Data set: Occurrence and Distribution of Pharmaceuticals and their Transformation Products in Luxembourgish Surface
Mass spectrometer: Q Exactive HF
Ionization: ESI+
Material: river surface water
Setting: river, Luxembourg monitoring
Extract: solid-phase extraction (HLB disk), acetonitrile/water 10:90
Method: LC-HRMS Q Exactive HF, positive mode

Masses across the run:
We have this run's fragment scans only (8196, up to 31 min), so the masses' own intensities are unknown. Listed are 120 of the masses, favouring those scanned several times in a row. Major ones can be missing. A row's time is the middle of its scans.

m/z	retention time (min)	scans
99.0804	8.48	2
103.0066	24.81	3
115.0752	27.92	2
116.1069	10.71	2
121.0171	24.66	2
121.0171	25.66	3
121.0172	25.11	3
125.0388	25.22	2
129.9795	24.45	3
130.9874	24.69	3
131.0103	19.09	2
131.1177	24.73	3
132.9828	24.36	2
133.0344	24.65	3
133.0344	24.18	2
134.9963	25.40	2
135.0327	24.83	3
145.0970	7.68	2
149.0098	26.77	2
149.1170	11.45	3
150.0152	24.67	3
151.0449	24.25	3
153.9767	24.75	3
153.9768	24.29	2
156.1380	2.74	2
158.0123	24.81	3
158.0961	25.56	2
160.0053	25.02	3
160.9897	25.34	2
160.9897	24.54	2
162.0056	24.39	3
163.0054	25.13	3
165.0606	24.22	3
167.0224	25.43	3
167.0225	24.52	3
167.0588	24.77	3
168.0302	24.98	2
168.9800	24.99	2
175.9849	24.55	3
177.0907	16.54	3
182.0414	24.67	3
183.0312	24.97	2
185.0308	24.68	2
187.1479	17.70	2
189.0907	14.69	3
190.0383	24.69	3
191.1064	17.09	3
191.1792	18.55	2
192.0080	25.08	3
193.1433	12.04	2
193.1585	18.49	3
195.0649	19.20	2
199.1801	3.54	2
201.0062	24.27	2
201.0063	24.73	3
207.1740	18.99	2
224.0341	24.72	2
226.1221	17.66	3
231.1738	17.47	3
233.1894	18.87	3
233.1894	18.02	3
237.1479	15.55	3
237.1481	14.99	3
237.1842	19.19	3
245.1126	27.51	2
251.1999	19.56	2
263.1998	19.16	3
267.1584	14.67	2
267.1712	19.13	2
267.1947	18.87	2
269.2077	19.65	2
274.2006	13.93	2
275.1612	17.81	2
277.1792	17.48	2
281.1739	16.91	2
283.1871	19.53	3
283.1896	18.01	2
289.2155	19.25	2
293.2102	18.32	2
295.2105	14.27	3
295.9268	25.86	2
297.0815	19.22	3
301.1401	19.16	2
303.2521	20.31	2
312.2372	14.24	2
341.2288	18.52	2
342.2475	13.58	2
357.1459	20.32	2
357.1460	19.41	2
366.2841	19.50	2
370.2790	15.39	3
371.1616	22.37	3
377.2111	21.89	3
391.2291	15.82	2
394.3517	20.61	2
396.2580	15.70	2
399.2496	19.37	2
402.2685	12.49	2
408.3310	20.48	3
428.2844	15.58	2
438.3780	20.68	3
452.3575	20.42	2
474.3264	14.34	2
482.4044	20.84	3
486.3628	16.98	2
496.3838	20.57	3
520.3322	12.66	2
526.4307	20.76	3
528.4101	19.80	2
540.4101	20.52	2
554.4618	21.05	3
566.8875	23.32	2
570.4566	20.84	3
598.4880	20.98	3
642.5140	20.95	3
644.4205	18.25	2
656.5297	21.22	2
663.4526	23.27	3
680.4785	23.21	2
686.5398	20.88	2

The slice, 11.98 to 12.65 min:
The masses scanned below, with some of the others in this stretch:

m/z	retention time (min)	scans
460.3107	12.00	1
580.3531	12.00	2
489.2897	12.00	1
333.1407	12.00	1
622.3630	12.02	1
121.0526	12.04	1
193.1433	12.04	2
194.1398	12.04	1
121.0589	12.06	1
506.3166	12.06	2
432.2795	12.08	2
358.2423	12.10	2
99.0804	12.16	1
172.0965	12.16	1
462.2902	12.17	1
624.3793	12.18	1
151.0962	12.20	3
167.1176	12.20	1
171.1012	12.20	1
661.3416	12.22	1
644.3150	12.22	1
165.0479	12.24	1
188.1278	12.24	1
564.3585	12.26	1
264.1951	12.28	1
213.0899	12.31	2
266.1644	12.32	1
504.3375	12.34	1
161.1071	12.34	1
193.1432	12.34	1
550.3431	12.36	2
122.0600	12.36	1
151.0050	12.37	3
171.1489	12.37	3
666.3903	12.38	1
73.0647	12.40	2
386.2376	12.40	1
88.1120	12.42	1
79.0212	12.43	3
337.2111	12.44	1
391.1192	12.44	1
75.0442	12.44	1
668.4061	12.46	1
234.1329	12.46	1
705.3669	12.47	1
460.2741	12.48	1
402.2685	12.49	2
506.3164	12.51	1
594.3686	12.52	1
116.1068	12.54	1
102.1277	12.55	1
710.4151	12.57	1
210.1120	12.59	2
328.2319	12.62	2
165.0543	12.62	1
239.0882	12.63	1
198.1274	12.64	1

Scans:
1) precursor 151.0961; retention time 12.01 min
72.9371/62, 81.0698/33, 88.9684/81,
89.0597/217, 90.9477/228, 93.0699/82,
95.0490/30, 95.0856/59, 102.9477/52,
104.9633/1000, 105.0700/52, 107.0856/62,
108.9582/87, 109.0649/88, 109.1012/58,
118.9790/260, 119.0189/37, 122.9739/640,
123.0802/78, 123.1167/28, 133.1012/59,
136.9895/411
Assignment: C6H15O4+; most likely C6H14O4 as [M+H]+. No structure assigned. Some main peaks are unassigned, so the spectrum may be mixed.

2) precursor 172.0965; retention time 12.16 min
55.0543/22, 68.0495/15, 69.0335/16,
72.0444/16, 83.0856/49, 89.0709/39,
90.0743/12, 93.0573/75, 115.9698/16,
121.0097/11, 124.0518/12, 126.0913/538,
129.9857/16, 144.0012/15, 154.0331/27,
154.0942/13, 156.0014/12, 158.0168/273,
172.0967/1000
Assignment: Composition C8H14NO3+; not identified further. Possibly formed in the source.
Peaks: 172.0967 C8H14NO3+ precursor; 126.0913 C7H12NO+ (loss of CH2O2); 93.0573 C6H7N+•; 83.0856 C6H11+ (loss of C2H3NO3); 55.0543 C4H7+

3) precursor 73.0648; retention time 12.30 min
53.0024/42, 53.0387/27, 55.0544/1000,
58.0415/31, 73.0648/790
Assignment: C4H9O+; most likely C4H8O as [M+H]+. No structure assigned. Likely class: Organooxygen compounds.
Chance of each structure for C4H8O [M+H]+: Butanone, CCC(C)=O 47%; 2-methylpropanal, CC(C)C=O 11%; other 42%
Peaks: 73.0648 C4H9O+ precursor; 55.0544 C4H7+ (loss of H2O)

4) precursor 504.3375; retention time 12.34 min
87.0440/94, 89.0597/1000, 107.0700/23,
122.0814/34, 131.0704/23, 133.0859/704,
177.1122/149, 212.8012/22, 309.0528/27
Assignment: [M+NH4]+ of C22H46O11; a weak lead is OCCOCCOCCOCCOCCCCOCCOCCOCCOCCOCCO or something close to it. Likely class: Organooxygen compounds.
Peaks: 177.1122 C8H17O4+; 133.0859 C6H13O3+; 89.0597 C4H9O2+; 87.0440 C4H7O2+

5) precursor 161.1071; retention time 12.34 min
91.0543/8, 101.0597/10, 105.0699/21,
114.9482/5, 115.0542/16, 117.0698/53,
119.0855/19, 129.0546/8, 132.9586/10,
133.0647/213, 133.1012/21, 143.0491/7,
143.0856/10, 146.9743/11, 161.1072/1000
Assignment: Composition C10H13N2+; not identified further.

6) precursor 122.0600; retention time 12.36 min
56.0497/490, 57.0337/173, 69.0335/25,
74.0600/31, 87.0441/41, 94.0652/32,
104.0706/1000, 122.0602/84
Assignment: C7H8NO+; most likely C7H7NO as [M+H]+. No structure assigned.

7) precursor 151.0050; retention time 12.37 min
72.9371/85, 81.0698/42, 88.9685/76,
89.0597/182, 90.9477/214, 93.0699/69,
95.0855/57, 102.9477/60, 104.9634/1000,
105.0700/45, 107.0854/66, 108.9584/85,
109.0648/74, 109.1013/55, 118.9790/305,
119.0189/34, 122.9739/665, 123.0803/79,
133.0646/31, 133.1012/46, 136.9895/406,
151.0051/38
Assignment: Likely inorganic or metal-containing ion.

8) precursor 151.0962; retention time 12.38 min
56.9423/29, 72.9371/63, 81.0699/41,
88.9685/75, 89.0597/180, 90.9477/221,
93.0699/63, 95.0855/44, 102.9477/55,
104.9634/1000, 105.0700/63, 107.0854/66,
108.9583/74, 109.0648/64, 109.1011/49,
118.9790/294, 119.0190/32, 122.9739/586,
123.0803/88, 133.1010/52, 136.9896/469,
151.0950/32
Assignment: C6H15O4+; most likely C6H14O4 as [M+H]+. No structure assigned. Some main peaks are unassigned, so the spectrum may be mixed.

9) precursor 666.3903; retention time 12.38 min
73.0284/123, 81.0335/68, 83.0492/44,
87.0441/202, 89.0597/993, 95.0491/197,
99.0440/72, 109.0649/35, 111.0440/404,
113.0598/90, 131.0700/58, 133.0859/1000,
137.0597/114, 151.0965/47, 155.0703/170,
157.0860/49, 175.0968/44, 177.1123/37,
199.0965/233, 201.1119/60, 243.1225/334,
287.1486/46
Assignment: By mass alone: 89.0597 C4H9O2+, 87.0441 C4H7O2+, 73.0284 C3H5O2+. Formula candidates: C28H60NO16+, score 0.13. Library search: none.

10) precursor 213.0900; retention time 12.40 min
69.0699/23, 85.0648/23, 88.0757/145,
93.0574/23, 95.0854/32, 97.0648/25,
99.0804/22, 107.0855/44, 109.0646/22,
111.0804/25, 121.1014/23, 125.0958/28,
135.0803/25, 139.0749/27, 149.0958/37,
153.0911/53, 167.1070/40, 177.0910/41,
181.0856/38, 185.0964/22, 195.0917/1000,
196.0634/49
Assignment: Ion formula probably C14H13O2+. This spectrum alone may not be enough to confirm it.

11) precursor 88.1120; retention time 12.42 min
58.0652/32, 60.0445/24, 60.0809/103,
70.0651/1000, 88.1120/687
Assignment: C5H14N+; most likely C5H13N as [M+H]+. No structure assigned.

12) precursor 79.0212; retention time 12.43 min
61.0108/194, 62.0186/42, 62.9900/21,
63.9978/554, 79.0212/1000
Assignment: C2H6OS, seen as [M+H]+; assigned to Dimethyl sulfoxide, C[S+](C)[O-].
Chance of each structure for C2H6OS [M+H]+: Dimethyl sulfoxide, C[S+](C)[O-] 90%; other 10%
Peaks: 79.0212 C2H7OS+ precursor; 61.0108 C2H5S+ (loss of H2O)

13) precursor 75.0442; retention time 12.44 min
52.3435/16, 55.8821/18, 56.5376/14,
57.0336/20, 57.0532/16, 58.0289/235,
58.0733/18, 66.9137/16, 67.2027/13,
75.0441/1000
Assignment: C3H7O2+; most likely C3H6O2 as [M+H]+. No structure assigned.

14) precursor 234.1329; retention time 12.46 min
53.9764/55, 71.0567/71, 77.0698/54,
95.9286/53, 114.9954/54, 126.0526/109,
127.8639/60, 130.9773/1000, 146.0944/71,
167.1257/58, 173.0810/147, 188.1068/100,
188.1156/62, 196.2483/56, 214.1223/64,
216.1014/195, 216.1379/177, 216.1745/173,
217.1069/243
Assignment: Ion formula probably C10H20NO5+. Another ion of the same compound would help confirm this.

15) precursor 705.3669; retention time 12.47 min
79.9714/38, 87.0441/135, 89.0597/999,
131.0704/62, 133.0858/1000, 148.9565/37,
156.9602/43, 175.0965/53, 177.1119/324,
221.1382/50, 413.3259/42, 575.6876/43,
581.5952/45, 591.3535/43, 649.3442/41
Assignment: By mass alone: 131.0704 C6H11O3+, 89.0597 C4H9O2+, 87.0441 C4H7O2+. Formula candidates: C34H57O15+, score 0.42. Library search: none.

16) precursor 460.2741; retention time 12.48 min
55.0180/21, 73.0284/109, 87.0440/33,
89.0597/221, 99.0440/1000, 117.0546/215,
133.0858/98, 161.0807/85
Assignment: C19H42NO11+; most likely C19H38O11 as [M+NH4]+. No structure assigned.
Peaks: 161.0807 C7H13O4+; 133.0858 C6H13O3+; 117.0546 C5H9O3+; 99.0440 C5H7O2+; 89.0597 C4H9O2+; 73.0284 C3H5O2+

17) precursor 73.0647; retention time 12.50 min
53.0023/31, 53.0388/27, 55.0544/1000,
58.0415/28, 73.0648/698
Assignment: C4H9O+; most likely C4H8O as [M+H]+. No structure assigned. Likely class: Organooxygen compounds.
Chance of each structure for C4H8O [M+H]+: Butanone, CCC(C)=O 47%; 2-methylpropanal, CC(C)C=O 11%; other 42%
Peaks: 73.0648 C4H9O+ precursor; 55.0544 C4H7+ (loss of H2O)

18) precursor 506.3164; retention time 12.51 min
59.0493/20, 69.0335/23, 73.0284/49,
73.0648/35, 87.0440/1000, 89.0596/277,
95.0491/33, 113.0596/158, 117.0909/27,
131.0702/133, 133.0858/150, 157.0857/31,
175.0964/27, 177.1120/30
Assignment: Ion formula probably C21H48NO12+. Likely class: Organooxygen compounds.
Chance of each structure for C21H44O12 [M+NH4]+: OCCOCCOCC(COCCOCCO)(COCCOCCO)COCCOCCO 10%; COC(O)COCCOCCOCCOCCOCCOCCOCCOCCOCCO 5%; other 85%
Peaks: 133.0858 C6H13O3+; 131.0702 C6H11O3+; 113.0596 C6H9O2+; 89.0596 C4H9O2+; 87.0440 C4H7O2+; 73.0284 C3H5O2+

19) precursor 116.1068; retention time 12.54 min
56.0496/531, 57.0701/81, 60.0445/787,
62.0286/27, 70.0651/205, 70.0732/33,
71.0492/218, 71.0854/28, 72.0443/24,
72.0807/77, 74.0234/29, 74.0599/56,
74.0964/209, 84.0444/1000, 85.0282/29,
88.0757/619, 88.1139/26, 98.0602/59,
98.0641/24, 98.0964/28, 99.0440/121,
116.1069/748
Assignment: Composition C6H14NO+; not identified further.
Peaks: 116.1069 C6H14NO+ precursor; 88.0757 C4H10NO+ (loss of C2H4); 74.0964 C4H12N+ (loss of C2H2O); 74.0599 C3H8NO+ (loss of C3H6); 72.0807 C4H10N+ (loss of C2H4O); 71.0492 C4H7O+ (loss of C2H7N); 70.0651 C4H8N+ (loss of C2H6O); 60.0445 C2H6NO+ (loss of C4H8); 57.0701 C4H9+ (loss of C2H5NO); 56.0496 C3H6N+ (loss of C3H8O)

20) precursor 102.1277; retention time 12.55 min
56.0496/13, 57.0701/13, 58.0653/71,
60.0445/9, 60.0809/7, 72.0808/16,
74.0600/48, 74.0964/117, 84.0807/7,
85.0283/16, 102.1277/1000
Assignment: Tentatively Triethylamine, CCN(CC)CC (C6H15N, [M+H]+). Likely class: Organonitrogen compounds.
Chance of each structure for C6H15N [M+H]+: Triethylamine, CCN(CC)CC 56%; other 44%
Peaks: 102.1277 C6H16N+ precursor; 74.0964 C4H12N+ (loss of C2H4); 72.0808 C4H10N+ (loss of C2H6); 60.0809 C3H10N+ (loss of C3H6); 58.0653 C3H8N+ (loss of C3H8); 57.0701 C4H9+ (loss of C2H7N)

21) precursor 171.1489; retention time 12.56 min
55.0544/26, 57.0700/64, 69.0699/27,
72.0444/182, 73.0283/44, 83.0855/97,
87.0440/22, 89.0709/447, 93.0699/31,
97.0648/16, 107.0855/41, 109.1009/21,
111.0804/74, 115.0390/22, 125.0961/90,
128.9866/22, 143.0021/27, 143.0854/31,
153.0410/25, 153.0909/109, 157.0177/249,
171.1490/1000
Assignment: [M+H]+ of C9H18N2O; a weak lead is 3-Cyclohexyl-1,1-dimethylurea, CN(C)C(=O)NC1CCCCC1 or something close to it.
Chance of each structure for C9H18N2O [M+H]+: 3-Cyclohexyl-1,1-dimethylurea, CN(C)C(=O)NC1CCCCC1 29%; other 71%
Peaks: 171.1490 C9H19N2O+ precursor; 125.0961 C8H13O+ (loss of CH6N2); 111.0804 C7H11O+ (loss of C2H8N2); 109.1009 C8H13+ (loss of CH6N2O); 107.0855 C8H11+; 93.0699 C7H9+; 89.0709 C3H9N2O+ (loss of C6H10); 83.0855 C6H11+ (loss of C3H8N2O); 72.0444 C3H6NO+ (loss of C6H13N); 69.0699 C5H9+; 57.0700 C4H9+; 55.0544 C4H7+

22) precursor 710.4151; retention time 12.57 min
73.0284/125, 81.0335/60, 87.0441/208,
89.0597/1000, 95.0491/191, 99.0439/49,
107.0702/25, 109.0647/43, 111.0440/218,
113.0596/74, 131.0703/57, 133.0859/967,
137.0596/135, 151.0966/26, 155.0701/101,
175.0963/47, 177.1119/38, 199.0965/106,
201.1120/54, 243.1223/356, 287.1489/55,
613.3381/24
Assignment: By mass alone: 89.0597 C4H9O2+, 87.0441 C4H7O2+, 73.0284 C3H5O2+. Formula candidates: C30H64NO17+, score 0.09. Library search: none.

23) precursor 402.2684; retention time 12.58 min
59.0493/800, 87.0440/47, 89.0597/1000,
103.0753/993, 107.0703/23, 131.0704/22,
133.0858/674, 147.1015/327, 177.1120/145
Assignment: Tentatively COCCOCCOCCOCCOCCOCCOCCOCCO (C17H36O9, [M+NH4]+).
Chance of each structure for C17H36O9 [M+NH4]+: COCCOCCOCCOCCOCCOCCOCCOCCO 70%; other 30%
Peaks: 177.1120 C8H17O4+; 147.1015 C7H15O3+; 133.0858 C6H13O3+; 103.0753 C5H11O2+; 89.0597 C4H9O2+; 87.0440 C4H7O2+; 59.0493 C3H7O+

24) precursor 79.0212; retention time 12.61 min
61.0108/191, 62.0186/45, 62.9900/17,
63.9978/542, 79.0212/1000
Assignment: C2H6OS, seen as [M+H]+; assigned to Dimethyl sulfoxide, C[S+](C)[O-].
Chance of each structure for C2H6OS [M+H]+: Dimethyl sulfoxide, C[S+](C)[O-] 90%; other 10%
Peaks: 79.0212 C2H7OS+ precursor; 61.0108 C2H5S+ (loss of H2O)

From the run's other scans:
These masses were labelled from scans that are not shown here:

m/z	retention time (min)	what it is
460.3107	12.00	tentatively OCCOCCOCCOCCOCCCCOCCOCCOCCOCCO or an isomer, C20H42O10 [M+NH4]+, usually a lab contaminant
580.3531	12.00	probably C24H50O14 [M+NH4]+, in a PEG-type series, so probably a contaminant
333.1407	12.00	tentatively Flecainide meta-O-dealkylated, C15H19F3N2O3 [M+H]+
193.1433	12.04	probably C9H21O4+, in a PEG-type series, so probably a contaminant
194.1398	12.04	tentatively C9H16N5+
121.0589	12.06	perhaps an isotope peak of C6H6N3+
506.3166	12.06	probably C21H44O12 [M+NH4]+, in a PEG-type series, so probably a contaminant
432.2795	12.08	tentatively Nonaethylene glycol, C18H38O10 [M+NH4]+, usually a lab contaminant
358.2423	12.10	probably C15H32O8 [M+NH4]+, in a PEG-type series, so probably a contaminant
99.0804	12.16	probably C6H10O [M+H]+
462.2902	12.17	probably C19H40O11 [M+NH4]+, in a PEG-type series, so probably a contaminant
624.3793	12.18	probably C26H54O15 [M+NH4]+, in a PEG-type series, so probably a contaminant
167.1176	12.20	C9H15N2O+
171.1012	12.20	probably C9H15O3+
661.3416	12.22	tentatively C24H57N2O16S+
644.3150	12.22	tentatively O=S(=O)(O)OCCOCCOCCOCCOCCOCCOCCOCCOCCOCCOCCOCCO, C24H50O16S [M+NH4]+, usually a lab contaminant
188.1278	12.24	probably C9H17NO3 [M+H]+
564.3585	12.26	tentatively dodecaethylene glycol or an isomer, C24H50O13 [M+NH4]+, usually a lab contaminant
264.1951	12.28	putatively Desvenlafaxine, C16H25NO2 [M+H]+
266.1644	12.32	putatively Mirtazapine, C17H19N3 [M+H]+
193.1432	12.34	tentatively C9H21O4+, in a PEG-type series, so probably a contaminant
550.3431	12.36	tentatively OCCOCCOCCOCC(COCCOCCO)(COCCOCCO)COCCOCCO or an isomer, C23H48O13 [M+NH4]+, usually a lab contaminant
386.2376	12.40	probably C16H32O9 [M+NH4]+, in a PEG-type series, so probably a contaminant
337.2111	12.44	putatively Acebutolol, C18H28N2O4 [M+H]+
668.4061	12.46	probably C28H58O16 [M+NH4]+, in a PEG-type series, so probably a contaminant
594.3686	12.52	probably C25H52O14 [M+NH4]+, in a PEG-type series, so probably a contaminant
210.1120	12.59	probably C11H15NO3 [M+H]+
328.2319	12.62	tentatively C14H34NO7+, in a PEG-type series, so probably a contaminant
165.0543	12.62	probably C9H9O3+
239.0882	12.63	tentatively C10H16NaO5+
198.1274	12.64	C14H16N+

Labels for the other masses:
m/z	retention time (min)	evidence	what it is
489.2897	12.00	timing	probably [M+H]+ of the molecule that gives 506.3166 (C21H44O12), in a PEG-type series, so probably a contaminant
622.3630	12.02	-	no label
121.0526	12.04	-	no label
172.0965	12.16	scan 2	C8H14NO3+
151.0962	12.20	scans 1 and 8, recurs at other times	probably C6H14O4 [M+H]+ (the spectrum may be mixed) (perhaps background, or a peak's tail)
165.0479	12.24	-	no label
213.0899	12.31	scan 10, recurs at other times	tentatively C14H13O2+ (perhaps background, or a peak's tail)
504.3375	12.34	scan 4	tentatively OCCOCCOCCOCCOCCCCOCCOCCOCCOCCOCCO or an isomer, C22H46O11 [M+NH4]+, usually a lab contaminant
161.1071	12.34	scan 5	probably C10H13N2+
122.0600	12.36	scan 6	probably C7H7NO [M+H]+
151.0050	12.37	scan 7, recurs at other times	probably an inorganic or metal-containing ion (perhaps background, or a peak's tail)
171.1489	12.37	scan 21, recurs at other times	tentatively 3-Cyclohexyl-1,1-dimethylurea or an isomer, C9H18N2O [M+H]+ (perhaps background, or a peak's tail)
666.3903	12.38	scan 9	no label
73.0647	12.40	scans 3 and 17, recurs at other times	probably C4H8O [M+H]+ (perhaps background, or a peak's tail)
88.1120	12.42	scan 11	probably C5H13N [M+H]+
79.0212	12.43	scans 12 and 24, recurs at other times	Dimethyl sulfoxide, C2H6OS [M+H]+, usually a lab contaminant (perhaps background, or a peak's tail)
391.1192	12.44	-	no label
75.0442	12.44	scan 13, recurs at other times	probably C3H6O2 [M+H]+ (perhaps background, or a peak's tail)
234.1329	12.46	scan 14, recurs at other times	tentatively C10H20NO5+ (perhaps background, or a peak's tail)
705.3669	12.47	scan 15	no label
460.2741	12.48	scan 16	probably C19H38O11 [M+NH4]+
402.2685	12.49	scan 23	tentatively COCCOCCOCCOCCOCCOCCOCCOCCO, C17H36O9 [M+NH4]+, usually a lab contaminant
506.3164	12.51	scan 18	tentatively C21H48NO12+, in a PEG-type series, so probably a contaminant
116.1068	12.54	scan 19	C6H14NO+
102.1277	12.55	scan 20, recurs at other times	tentatively Triethylamine, C6H15N [M+H]+, usually a lab contaminant (perhaps background, or a peak's tail)
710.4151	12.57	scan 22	no label

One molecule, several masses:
- At 12.06 min, 2 masses probably come from one molecule, C21H44O12, in a PEG-type series, so probably a contaminant: 506.3166 [M+NH4]+ and 489.2897 [M+H]+.